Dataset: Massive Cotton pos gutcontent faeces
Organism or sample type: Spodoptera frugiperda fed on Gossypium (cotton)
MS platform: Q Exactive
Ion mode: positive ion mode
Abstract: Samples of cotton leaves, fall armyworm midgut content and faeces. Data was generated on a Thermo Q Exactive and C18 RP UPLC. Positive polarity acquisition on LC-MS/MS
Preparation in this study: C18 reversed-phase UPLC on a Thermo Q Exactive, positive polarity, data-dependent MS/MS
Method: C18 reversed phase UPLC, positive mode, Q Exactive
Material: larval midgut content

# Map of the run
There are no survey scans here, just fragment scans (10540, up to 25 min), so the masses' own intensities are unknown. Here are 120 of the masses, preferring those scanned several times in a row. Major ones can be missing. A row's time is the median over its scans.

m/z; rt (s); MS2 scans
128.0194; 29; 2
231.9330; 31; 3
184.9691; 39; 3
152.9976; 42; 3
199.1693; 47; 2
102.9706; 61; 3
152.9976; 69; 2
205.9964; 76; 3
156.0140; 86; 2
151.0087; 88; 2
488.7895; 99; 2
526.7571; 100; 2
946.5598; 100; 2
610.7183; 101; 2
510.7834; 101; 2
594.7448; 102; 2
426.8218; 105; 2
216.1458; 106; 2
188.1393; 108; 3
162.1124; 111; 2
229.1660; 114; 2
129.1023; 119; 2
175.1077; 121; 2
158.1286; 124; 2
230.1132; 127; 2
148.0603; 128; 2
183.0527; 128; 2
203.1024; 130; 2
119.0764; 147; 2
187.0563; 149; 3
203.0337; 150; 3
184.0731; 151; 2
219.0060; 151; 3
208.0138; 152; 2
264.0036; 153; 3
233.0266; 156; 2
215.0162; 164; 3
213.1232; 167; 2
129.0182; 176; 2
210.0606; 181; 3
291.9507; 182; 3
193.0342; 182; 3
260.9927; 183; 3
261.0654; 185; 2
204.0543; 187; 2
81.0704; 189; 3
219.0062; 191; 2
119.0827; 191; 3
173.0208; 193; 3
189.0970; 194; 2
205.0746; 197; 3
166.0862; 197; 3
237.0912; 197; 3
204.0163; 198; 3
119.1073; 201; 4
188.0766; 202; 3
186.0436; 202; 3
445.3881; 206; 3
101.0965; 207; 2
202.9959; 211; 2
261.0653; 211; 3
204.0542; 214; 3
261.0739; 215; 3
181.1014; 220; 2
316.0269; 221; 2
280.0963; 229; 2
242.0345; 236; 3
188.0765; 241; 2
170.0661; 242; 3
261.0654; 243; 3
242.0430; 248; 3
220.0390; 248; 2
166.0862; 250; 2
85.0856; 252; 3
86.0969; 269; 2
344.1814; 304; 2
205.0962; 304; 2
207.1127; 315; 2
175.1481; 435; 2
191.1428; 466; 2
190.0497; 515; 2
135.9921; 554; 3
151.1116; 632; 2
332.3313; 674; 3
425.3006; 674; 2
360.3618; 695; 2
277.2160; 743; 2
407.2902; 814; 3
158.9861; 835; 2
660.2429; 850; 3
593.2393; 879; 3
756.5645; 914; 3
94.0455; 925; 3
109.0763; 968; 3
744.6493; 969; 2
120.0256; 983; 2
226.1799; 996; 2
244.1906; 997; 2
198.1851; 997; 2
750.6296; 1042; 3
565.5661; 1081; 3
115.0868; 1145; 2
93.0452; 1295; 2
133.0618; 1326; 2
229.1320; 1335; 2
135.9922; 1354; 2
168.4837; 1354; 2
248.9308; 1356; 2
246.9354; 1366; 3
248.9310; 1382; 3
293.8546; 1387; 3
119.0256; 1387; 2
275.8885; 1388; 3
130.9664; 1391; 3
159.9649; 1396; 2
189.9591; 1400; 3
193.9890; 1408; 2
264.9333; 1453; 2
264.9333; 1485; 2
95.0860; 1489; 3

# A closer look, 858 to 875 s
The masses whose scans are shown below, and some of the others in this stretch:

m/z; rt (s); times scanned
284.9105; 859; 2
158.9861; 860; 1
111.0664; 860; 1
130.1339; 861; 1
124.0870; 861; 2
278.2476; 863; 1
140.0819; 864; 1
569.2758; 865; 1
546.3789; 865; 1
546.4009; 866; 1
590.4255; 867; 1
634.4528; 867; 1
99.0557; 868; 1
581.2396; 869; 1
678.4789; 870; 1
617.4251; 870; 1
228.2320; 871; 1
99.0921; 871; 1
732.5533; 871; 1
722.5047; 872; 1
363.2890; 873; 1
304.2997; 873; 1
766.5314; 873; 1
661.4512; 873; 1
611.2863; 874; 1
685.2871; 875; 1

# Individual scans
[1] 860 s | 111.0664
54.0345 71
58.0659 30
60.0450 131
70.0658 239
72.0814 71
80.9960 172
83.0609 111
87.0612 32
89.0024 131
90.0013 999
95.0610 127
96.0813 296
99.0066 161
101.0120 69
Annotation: Fragments with one fitting formula: 83.0609 C4H7N2+, 72.0814 C4H10N+, 60.0450 C2H6NO+, 54.0345 C3H4N+.

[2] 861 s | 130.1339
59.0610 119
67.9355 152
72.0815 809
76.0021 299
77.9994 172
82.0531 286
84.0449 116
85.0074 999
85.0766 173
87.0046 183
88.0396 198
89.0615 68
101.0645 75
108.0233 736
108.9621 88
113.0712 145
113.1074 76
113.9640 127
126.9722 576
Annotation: Losses from the precursor: C2H7N to 85.0766. Ion C6H16N3+, likely [M+H]+ of C6H15N3; structure open. Much of the strong signal is not assigned to this ion.

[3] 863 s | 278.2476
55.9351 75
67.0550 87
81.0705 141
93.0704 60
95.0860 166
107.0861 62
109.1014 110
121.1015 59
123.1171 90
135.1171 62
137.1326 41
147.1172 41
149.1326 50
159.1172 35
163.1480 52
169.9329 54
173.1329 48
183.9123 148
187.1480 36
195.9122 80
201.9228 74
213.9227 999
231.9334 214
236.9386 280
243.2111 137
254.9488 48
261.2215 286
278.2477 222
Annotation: Losses from the precursor: NH3 to 261.2215, H2O + NH3 to 243.2111. Fragment formulas: 261.2215 C18H29O+, 243.2111 C18H27+, 123.1171 C9H15+, 109.1014 C8H13+, 95.0860 C7H11+, 81.0705 C6H9+. Tentative composition C18H32NO+. Much of the strong signal is not assigned to this ion.

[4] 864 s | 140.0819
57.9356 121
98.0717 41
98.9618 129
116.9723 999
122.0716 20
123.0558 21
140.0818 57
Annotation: Ion C6H10N3O+, likely [M+H]+ of C6H9N3O; structure open. Much of the strong signal is not assigned to this ion.

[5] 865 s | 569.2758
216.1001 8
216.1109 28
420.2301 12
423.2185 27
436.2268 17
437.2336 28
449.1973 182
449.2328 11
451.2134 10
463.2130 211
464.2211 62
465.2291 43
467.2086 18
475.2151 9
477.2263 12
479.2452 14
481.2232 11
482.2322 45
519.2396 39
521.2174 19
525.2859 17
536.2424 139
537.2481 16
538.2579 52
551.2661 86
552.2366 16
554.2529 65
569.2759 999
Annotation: Losses from the precursor: H2O to 551.2661, C6H10O4 to 423.2185. Ion C33H37N4O5+, likely [M+H]+ of C33H36N4O5; structure open.

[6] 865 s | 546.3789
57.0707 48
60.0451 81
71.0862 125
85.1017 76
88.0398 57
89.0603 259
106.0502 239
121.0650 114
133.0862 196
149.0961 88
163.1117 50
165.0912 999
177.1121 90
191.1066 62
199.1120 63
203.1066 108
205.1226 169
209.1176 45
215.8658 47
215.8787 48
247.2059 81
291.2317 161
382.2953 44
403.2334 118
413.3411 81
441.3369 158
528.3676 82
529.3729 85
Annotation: Peaks explained: 441.3369 C29H45O3+, 205.1226 C13H17O2+, 165.0912 C10H13O2+, 121.0650 C8H9O+, 106.0502 C3H8NO3+, 71.0862 C5H11+. Ion C32H52NO6+, likely [M+H]+ of C32H51NO6; structure open.

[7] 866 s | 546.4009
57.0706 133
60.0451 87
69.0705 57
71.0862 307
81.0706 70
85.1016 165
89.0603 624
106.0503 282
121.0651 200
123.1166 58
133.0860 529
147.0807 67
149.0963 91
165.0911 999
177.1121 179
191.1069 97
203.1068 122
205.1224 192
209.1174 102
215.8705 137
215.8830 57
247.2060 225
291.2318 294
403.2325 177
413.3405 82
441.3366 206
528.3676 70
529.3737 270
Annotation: Fragment formulas: 529.3737 C29H53O8+, 291.2318 C19H31O2+, 247.2060 C17H27O+, 165.0911 C10H13O2+, 121.0651 C8H9O+, 71.0862 C5H11+. Level 4: C29H56NO8+.

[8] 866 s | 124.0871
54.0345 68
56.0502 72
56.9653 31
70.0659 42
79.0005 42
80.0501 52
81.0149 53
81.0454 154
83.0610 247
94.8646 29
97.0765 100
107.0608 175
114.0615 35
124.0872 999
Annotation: Peaks explained: 107.0608 C6H7N2+, 83.0610 C4H7N2+, 81.0454 C4H5N2+. Ion formula C6H10N3+; adduct and structure open.

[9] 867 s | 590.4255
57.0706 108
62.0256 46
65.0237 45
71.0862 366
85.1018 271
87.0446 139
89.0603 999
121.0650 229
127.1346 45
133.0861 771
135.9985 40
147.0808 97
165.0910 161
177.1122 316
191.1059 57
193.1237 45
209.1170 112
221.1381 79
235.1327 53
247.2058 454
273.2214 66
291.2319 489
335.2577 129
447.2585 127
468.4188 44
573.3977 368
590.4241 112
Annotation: [M+NH4]+ of C31H56O9; a weak lead is CCCCCCCCCc1ccc(OCCOCCOCCOCCOCCOCCOCCOCCO)cc1 or something close to it. Class: Phenol ethers.
Possible structures for C31H56O9 [M+NH4]+ (probability):
- CCCCCCCCCc1ccc(OCCOCCOCCOCCOCCOCCOCCOCCO)cc1 0.30
- CCCCCCC(C)(C)c1ccc(OCCOCCOCCOCCOCCOCCOCCOCCO)cc1 0.20
- not listed 0.50

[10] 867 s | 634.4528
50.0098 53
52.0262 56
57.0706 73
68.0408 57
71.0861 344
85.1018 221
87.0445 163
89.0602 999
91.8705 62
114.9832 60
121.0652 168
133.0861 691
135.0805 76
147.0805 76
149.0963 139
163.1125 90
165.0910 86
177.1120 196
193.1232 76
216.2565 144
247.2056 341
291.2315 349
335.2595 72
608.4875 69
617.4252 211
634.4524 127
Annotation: Peaks explained: 247.2056 C17H27O+, 177.1120 C8H17O4+, 133.0861 C6H13O3+, 89.0602 C4H9O2+, 85.1018 C6H13+, 71.0861 C5H11+. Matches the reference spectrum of Nonoxynol-9. Formula C33H60O10, ion [M+NH4]+, structure c1cc(CCCCCCCCC)ccc1OCCOCCOCCOCCOCCOCCOCCOCCOCCO.

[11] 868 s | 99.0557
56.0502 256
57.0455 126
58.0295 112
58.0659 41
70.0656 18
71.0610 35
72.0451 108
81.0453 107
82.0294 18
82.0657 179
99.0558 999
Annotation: Ion formula C4H7N2O+; adduct and structure open.

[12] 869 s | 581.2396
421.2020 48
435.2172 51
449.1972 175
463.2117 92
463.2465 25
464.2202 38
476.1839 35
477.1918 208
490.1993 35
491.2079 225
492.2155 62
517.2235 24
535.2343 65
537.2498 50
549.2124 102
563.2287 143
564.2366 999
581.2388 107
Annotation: Formula candidates: C32H37O10+, score 0.76; C33H33N4O6+, score 0.23. If C32H37O10+: assigned ions: 491.2079 C29H31O7+, 477.1918 C28H29O7+.

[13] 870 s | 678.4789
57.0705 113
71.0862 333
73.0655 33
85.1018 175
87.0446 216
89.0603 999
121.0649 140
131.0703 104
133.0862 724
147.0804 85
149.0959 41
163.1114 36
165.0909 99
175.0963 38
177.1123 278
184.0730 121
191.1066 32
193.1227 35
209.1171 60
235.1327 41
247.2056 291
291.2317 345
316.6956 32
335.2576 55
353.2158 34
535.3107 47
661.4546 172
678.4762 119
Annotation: Losses from the precursor: NH3 to 661.4546. [M+NH4]+ of C35H64O11; a weak lead is CCCCCCCCCc1ccc(OCCOCCOCCOCCOCCOCCOCCOCCOCCOCCO)cc1 or something close to it.
Possible structures for C35H64O11 [M+NH4]+ (probability):
- CCCCCCCCCc1ccc(OCCOCCOCCOCCOCCOCCOCCOCCOCCOCCO)cc1 0.09
- CCCCCCC(C)(C)c1ccc(OCCOCCOCCOCCOCCOCCOCCOCCOCCOCCO)cc1 0.09
- CC(C)CC(C)CC(C)c1ccc(OCCOCCOCCOCCOCCOCCOCCOCCOCCOCCO)cc1 0.06
- not listed 0.76

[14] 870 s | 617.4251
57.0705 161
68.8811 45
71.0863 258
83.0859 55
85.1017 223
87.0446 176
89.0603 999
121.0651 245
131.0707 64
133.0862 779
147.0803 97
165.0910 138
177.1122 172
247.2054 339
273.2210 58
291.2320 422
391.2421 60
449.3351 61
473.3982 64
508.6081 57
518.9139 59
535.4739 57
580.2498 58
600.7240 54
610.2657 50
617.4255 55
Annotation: Appears at about the same time as scan 10, and the two masses fit one molecule, C33H60O10, as [M+NH4]+ there and [M+H]+ here. Fragment formulas: 133.0862 C6H13O3+, 89.0603 C4H9O2+. [M+H]+ of C33H60O10: Nonoxynol-9, CCCCCCCCCc1ccc(OCCOCCOCCOCCOCCOCCOCCOCCOCCO)cc1, or an isomer much like it. Class: Phenol ethers.
Possible structures for C33H60O10 [M+H]+ (probability):
- Nonoxynol-9, CCCCCCCCCc1ccc(OCCOCCOCCOCCOCCOCCOCCOCCOCCO)cc1 0.37
- CCC(C)CC(C)(CC)c1ccc(OCCOCCOCCOCCOCCOCCOCCOCCOCCO)cc1 0.04
- not listed 0.59

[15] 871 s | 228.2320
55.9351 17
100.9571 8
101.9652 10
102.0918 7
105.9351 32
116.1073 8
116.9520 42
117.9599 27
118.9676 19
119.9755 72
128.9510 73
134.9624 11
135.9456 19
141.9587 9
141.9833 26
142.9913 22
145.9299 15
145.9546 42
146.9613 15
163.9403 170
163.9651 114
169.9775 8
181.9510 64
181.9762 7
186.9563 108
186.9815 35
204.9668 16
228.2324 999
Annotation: Fragment formulas: 116.1073 C6H14NO+, 102.0918 C5H12NO+. Tentative composition C14H30NO+.

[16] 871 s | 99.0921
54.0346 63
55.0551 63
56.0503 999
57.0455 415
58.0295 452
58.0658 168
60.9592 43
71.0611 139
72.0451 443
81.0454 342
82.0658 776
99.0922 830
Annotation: Ion formula C5H11N2+; adduct and structure open.

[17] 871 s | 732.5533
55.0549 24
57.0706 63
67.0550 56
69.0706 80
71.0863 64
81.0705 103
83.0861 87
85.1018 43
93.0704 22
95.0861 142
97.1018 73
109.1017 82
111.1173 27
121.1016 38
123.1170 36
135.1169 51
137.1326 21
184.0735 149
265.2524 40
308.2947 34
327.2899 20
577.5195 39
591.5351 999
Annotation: Ion formula C40H79NO8P+; adduct and structure open.

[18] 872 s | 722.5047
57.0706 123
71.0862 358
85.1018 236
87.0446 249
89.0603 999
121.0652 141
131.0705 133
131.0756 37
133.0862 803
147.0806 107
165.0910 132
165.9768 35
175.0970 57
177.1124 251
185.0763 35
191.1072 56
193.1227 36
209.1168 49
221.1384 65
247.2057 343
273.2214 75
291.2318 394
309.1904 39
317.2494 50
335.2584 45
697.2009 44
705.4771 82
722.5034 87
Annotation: Fragments: 291.2318 C19H31O2+, 133.0862 C6H13O3+, 89.0603 C4H9O2+. [M+NH4]+ of C37H68O12; a weak lead is CCCCCCCCCc1ccc(OCCOCCOCCOCCOCCOCCOCCOCCOCCOCCOCCO)cc1 or something close to it.
Possible structures for C37H68O12 [M+NH4]+ (probability):
- CCCCCCCCCc1ccc(OCCOCCOCCOCCOCCOCCOCCOCCOCCOCCOCCO)cc1 0.37
- CCCCCCC(C)(C)c1ccc(OCCOCCOCCOCCOCCOCCOCCOCCOCCOCCOCCO)cc1 0.11
- CCC(C)CCC(CC)c1ccc(OCCOCCOCCOCCOCCOCCOCCOCCOCCOCCOCCO)cc1 0.06
- not listed 0.46

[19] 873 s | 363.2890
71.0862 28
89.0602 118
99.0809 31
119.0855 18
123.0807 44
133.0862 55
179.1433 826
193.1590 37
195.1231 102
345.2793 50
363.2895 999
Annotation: Precursor ion composition C23H39O3+; no structure assigned.

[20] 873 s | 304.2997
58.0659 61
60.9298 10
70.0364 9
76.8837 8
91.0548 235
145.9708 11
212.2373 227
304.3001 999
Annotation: Ion formula C21H38N+; adduct and structure open.

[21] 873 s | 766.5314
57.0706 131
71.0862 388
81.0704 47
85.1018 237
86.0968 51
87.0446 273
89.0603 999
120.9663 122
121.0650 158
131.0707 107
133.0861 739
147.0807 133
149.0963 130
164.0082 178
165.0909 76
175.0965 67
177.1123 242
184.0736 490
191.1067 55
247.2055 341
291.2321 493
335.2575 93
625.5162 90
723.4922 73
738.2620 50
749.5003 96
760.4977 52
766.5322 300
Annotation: Fragments with one fitting formula: 133.0861 C6H13O3+, 89.0603 C4H9O2+, 87.0446 C4H7O2+, 85.1018 C6H13+, 71.0862 C5H11+. Commonly read as 133.0861 (polyethylene glycol unit), 89.0603 (polyethylene glycol unit), though other structures fit.

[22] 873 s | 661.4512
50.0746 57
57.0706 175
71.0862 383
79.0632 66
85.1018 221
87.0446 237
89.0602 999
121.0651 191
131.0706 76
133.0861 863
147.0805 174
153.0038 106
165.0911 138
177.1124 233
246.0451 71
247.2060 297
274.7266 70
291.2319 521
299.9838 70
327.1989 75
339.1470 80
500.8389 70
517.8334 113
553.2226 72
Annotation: Comes out with scan 13, and together they fit one molecule, C35H64O11, as [M+NH4]+ there and [M+H]+ here. [M+H]+ of C35H64O11; a weak lead is CCCCCCCCCc1ccc(OCCOCCOCCOCCOCCOCCOCCOCCOCCOCCO)cc1 or something close to it.
Possible structures for C35H64O11 [M+H]+ (probability):
- CCCCCCCCCc1ccc(OCCOCCOCCOCCOCCOCCOCCOCCOCCOCCO)cc1 0.33
- CC(C)CC(C)CC(C)c1ccc(OCCOCCOCCOCCOCCOCCOCCOCCOCCOCCO)cc1 0.08
- CC(C)C(C)CC(C)(C)c1ccc(OCCOCCOCCOCCOCCOCCOCCOCCOCCOCCO)cc1 0.06
- CCCCCCC(C)(C)c1ccc(OCCOCCOCCOCCOCCOCCOCCOCCOCCOCCO)cc1 0.04
- CCCCCCCCCc1ccccc1OCCOCCOCCOCCOCCOCCOCCOCCOCCOCCO 0.03
- not listed 0.46

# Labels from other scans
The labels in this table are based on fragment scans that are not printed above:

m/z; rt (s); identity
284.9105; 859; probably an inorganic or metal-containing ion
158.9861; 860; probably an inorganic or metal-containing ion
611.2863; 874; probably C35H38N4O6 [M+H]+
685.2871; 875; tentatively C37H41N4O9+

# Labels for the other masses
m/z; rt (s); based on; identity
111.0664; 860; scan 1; not assigned
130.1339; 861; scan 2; probably C6H15N3 [M+H]+ (the spectrum may be mixed)
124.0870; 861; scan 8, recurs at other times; C6H10N3+ (perhaps background, or a peak's tail)
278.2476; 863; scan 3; tentatively C18H32NO+ (the spectrum may be mixed)
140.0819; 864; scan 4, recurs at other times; probably C6H9N3O [M+H]+ (the spectrum may be mixed) (perhaps background, or a peak's tail)
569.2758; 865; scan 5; probably C33H36N4O5 [M+H]+
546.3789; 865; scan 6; probably C32H51NO6 [M+H]+
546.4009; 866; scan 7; C29H56NO8+, in a PEG-type series, so probably a contaminant
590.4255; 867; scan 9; tentatively CCCCCCCCCc1ccc(OCCOCCOCCOCCOCCOCCOCCOCCO)cc1 or an isomer, C31H56O9 [M+NH4]+, usually a lab contaminant
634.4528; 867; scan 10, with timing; probably [M+NH4]+ of the molecule that gives 617.4251 (Nonoxynol-9 or an isomer), usually a lab contaminant
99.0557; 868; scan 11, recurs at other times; C4H7N2O+ (perhaps background, or a peak's tail)
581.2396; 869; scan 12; not assigned
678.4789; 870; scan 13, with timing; probably [M+NH4]+ of the molecule that gives 661.4512 (C35H64O11), usually a lab contaminant
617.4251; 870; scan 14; Nonoxynol-9 or an isomer, C33H60O10 [M+H]+, usually a lab contaminant
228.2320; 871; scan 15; tentatively C14H30NO+
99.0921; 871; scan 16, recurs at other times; C5H11N2+ (perhaps background, or a peak's tail)
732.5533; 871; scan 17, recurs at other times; C40H79NO8P+ (perhaps background, or a peak's tail)
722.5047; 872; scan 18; tentatively CCCCCCCCCc1ccc(OCCOCCOCCOCCOCCOCCOCCOCCOCCOCCOCCO)cc1 or an isomer, C37H68O12 [M+NH4]+, usually a lab contaminant
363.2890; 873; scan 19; C23H39O3+
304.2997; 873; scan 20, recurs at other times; C21H38N+ (perhaps background, or a peak's tail)
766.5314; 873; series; likely a PEG-type polymer or detergent, in a series with steps of C2H4O
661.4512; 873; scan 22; tentatively CCCCCCCCCc1ccc(OCCOCCOCCOCCOCCOCCOCCOCCOCCOCCO)cc1 or an isomer, C35H64O11 [M+H]+, usually a lab contaminant

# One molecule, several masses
- At 870 s, 2 masses probably come from one molecule, Nonoxynol-9 or an isomer (C33H60O10), usually a lab contaminant: 617.4251 [M+H]+ and 634.4528 [M+NH4]+.
- At 873 s, 2 masses probably come from one molecule, tentatively CCCCCCCCCc1ccc(OCCOCCOCCOCCOCCOCCOCCOCCOCCOCCO)cc1 or an isomer (C35H64O11), usually a lab contaminant: 661.4512 [M+H]+ and 678.4789 [M+NH4]+.